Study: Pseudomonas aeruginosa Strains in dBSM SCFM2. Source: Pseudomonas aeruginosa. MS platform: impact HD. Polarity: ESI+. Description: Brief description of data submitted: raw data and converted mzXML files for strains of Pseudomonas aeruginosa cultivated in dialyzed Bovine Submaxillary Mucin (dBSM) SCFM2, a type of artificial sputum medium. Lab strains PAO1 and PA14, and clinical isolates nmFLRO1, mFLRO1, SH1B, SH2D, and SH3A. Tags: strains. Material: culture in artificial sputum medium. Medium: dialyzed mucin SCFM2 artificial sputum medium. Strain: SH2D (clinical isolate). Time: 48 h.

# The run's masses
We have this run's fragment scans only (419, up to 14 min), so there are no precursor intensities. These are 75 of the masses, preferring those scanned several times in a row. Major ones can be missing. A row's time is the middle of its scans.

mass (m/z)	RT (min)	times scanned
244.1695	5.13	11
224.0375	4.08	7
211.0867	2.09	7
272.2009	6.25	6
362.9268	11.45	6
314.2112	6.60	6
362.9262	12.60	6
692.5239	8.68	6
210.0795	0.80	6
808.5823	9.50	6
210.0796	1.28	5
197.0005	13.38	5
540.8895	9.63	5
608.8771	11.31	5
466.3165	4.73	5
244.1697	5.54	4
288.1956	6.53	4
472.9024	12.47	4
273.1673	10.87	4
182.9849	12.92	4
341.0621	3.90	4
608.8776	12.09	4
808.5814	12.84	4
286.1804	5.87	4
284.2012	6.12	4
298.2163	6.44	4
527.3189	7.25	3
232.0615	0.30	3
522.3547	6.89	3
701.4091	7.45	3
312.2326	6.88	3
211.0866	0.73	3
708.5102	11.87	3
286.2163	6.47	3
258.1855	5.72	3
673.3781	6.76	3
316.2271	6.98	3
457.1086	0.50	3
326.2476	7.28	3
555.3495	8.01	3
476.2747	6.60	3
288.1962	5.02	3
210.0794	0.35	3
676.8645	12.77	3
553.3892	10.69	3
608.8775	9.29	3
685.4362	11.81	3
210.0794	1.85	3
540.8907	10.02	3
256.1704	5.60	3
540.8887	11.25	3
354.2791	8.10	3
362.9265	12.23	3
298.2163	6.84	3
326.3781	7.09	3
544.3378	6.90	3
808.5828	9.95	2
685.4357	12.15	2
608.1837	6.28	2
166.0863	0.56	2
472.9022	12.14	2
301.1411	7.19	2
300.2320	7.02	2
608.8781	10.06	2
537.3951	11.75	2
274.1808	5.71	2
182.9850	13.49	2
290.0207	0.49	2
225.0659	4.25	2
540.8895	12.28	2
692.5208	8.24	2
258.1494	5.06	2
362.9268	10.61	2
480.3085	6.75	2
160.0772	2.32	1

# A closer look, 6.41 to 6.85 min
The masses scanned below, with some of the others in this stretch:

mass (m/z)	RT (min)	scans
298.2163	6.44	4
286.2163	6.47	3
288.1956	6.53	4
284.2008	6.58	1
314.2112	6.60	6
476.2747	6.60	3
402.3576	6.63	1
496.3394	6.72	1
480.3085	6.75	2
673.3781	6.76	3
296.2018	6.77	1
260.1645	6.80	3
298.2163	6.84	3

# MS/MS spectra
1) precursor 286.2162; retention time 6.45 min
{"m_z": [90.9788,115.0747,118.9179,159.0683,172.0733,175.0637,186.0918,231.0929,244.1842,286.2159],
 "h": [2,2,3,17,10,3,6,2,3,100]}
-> Likely formula C19H27NO ([M+H]+, ion C19H28NO+).

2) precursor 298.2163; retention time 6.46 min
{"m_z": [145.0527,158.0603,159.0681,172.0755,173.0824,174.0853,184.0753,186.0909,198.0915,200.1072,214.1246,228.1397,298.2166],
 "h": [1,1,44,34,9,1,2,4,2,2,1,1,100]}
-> Tentatively CCCCCCCCC=CCc1cc(=O)c2ccccc2[nH]1 or a related isomer (C20H27NO, [M+H]+). Likely class: Quinolines and derivatives.
Peak formulas, by exact mass:
  m/z 159.0681 C10H9NO+•
  m/z 172.0755 C11H10NO+
  m/z 173.0824 C11H11NO+•
  m/z 184.0753 C12H10NO+
  m/z 186.0909 C12H12NO+
  m/z 198.0915 C13H12NO+
  m/z 298.2166 precursor

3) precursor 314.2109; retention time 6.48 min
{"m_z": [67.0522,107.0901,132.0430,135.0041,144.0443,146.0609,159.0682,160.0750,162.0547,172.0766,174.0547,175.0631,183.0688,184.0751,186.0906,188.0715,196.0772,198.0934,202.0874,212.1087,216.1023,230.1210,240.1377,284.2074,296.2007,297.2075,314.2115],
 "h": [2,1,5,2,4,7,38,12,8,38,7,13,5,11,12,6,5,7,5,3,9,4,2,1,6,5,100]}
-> Likely formula C20H27NO2 ([M+H]+, ion C20H28NO2+). Likely class: Quinolines and derivatives.
Peak formulas, by exact mass:
  m/z 144.0443 C9H6NO+
  m/z 159.0682 C10H9NO+•
  m/z 160.0750 C10H10NO+
  m/z 162.0547 C9H8NO2+
  m/z 174.0547 C10H8NO2+
  m/z 175.0631 C10H9NO2+•
  m/z 184.0751 C12H10NO+
  m/z 186.0906 C12H12NO+
  m/z 216.1023 C13H14NO2+ (C7H14 lost)
  m/z 240.1377 C16H18NO+ (C4H10O lost)
  m/z 296.2007 C20H26NO+ (H2O lost)
  m/z 297.2075 C20H27NO+•
  m/z 314.2115 precursor

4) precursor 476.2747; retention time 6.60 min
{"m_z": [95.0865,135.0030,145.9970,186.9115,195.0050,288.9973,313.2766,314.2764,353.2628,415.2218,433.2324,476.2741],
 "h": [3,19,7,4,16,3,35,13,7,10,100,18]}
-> Likely the lipid PE O-16:0 (C21H44NO7P, [M+Na]+). Another ion of the same compound would help confirm this.
Peak formulas, by exact mass:
  m/z 145.9970 C2H6NNaO3P+
  m/z 415.2218 C19H37NaO6P+ (C2H7NO lost)
  m/z 433.2324 C19H39NaO7P+ (C2H5N lost)
  m/z 476.2741 precursor

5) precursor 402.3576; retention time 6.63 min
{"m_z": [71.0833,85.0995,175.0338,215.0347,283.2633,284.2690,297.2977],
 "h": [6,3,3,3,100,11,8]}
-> Tentatively 2-hexadecanoyloxyethyl-bis(2-hydroxyethyl)-methylazanium, CCCCCCCCCCCCCCCC(=O)OCC[N+](C)(CCO)CCO or a related isomer (C23H48NO4, [M]+).
Peak formulas, by exact mass:
  m/z 283.2633 C18H35O2+

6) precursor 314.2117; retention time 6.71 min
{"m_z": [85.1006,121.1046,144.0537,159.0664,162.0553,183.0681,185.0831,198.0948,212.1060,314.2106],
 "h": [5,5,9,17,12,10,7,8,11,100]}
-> Ion formula probably C20H28NO2+.
Peak formulas, by exact mass:
  m/z 85.1006 C6H13+
  m/z 162.0553 C9H8NO2+
  m/z 183.0681 C12H9NO+•
  m/z 185.0831 C12H11NO+•
  m/z 212.1060 C14H14NO+
  m/z 314.2106 precursor

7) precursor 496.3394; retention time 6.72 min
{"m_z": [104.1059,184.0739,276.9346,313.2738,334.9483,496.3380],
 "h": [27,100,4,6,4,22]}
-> LPC 16:0, C24H50NO7P, [M+H]+; lysophosphatidylcholine by its class-specific fragments.
Peak formulas, by exact mass:
  m/z 104.1059 C5H14NO+
  m/z 184.0739 C5H15NO4P+
  m/z 313.2738 C19H37O3+
  m/z 496.3380 precursor

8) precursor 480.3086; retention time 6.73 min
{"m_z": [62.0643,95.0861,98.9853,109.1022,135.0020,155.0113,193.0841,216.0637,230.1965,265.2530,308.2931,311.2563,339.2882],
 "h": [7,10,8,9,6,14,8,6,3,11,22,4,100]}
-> lysophosphatidylethanolamine; LPE 18:1; C23H46NO7P; [M+H]+.
Peak formulas, by exact mass:
  m/z 95.0861 C7H11+
  m/z 216.0637 C5H15NO6P+
  m/z 265.2530 C18H33O+
  m/z 308.2931 C20H38NO+
  m/z 311.2563 C19H35O3+
  m/z 339.2882 C21H39O3+

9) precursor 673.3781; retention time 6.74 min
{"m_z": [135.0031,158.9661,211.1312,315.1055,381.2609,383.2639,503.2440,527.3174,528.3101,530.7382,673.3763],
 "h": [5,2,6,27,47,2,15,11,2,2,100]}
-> Tentatively Rha-Rha-C10-C10, CCCCCCCC(CC(=O)O)OC(=O)CC(CCCCCCC)OC1OC(C)C(O)C(O)C1OC1OC(C)C(O)C(O)C1O or a related isomer (C32H58O13, [M+Na]+). Likely class: Fatty Acyls.
Peak formulas, by exact mass:
  m/z 381.2609 C20H38NaO5+
  m/z 503.2440 C22H40NaO11+
  m/z 527.3174 C26H48NaO9+
  m/z 673.3763 precursor

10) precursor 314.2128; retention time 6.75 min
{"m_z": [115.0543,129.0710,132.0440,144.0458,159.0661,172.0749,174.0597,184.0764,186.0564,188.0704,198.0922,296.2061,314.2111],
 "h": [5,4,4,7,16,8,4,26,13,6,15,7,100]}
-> Fragments with one fitting formula: 115.0543 C9H7+.

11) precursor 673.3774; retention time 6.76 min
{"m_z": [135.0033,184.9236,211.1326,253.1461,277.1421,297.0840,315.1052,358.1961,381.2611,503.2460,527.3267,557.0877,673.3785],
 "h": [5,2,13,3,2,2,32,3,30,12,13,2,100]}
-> Tentatively Rha-Rha-C10-C10, CCCCCCCC(CC(=O)O)OC(=O)CC(CCCCCCC)OC1OC(C)C(O)C(O)C1OC1OC(C)C(O)C(O)C1O or a related isomer (C32H58O13, [M+Na]+). Likely class: Fatty Acyls.
Peak formulas, by exact mass:
  m/z 211.1326 C12H19O3+
  m/z 277.1421 C16H21O4+
  m/z 315.1052 C12H20NaO8+
  m/z 381.2611 C20H38NaO5+
  m/z 673.3785 precursor

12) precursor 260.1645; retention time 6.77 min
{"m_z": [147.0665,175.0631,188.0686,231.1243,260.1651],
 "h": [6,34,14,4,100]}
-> Tentatively 2-heptyl-3-hydroxy-4(1H)-Quinolone, CCCCCCCc1nc2ccccc2c(O)c1O or a related isomer (C16H21NO2, [M+H]+). Likely class: Quinolines and derivatives.
Structure candidates for C16H21NO2 [M+H]+, most likely first:
  32% 2-heptyl-3-hydroxy-4(1H)-Quinolone, CCCCCCCc1nc2ccccc2c(O)c1O
  5% 2-heptan-2-yl-3-hydroxy-1H-quinolin-4-one, CCCCCC(C)c1[nH]c2ccccc2c(=O)c1O
  63% none of these
Peak formulas, by exact mass:
  m/z 175.0631 C10H9NO2+•
  m/z 231.1243 C14H17NO2+•
  m/z 260.1651 precursor

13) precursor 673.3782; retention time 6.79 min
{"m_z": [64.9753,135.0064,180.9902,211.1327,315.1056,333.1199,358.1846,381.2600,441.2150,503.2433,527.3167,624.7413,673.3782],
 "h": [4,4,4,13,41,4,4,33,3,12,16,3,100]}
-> Tentatively Rha-Rha-C10-C10, CCCCCCCC(CC(=O)O)OC(=O)CC(CCCCCCC)OC1OC(C)C(O)C(O)C1OC1OC(C)C(O)C(O)C1O or a related isomer (C32H58O13, [M+Na]+). Likely class: Fatty Acyls.
Peak formulas, by exact mass:
  m/z 211.1327 C12H19O3+
  m/z 381.2600 C20H38NaO5+
  m/z 503.2433 C22H40NaO11+
  m/z 527.3167 C26H48NaO9+
  m/z 673.3782 precursor

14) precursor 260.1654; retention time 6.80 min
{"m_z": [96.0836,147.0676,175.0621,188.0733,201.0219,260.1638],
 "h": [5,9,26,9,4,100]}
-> Likely 2-heptyl-3-hydroxy-4(1H)-Quinolone, CCCCCCCc1nc2ccccc2c(O)c1O (C16H21NO2, [M+H]+). Likely class: Quinolines and derivatives.
Structure candidates for C16H21NO2 [M+H]+, most likely first:
  77% 2-heptyl-3-hydroxy-4(1H)-Quinolone, CCCCCCCc1nc2ccccc2c(O)c1O
  23% none of these
Peak formulas, by exact mass:
  m/z 147.0676 C9H9NO+•
  m/z 175.0621 C10H9NO2+•
  m/z 260.1638 precursor

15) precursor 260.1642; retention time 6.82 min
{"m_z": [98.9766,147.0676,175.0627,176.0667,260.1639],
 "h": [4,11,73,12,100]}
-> Likely 2-heptyl-3-hydroxy-4(1H)-Quinolone, CCCCCCCc1nc2ccccc2c(O)c1O (C16H21NO2, [M+H]+). Likely class: Quinolines and derivatives.
Structure candidates for C16H21NO2 [M+H]+, most likely first:
  77% 2-heptyl-3-hydroxy-4(1H)-Quinolone, CCCCCCCc1nc2ccccc2c(O)c1O
  23% none of these
Peak formulas, by exact mass:
  m/z 147.0676 C9H9NO+•
  m/z 175.0627 C10H9NO2+•
  m/z 260.1639 precursor

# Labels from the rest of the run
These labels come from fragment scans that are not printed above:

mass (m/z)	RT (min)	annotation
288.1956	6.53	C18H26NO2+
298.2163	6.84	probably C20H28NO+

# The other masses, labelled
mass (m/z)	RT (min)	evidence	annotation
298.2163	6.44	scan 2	tentatively CCCCCCCCC=CCc1cc(=O)c2ccccc2[nH]1 or an isomer, C20H27NO [M+H]+
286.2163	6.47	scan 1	probably C19H27NO [M+H]+
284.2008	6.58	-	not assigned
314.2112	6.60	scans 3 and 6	probably C20H27NO2 [M+H]+
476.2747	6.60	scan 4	likely PE O-16:0, C21H44NO7P [M+Na]+
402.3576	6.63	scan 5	tentatively 2-hexadecanoyloxyethyl-bis(2-hydroxyethyl)-methylazanium or an isomer, C23H48NO4 [M]+, usually a lab contaminant
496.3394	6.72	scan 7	LPC 16:0, C24H50NO7P [M+H]+
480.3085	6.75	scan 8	LPE 18:1, C23H46NO7P [M+H]+
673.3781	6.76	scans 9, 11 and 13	tentatively Rha-Rha-C10-C10 or an isomer, C32H58O13 [M+Na]+
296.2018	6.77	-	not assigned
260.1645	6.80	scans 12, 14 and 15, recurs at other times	likely 2-heptyl-3-hydroxy-4(1H)-Quinolone, C16H21NO2 [M+H]+ (perhaps background, or a peak's tail)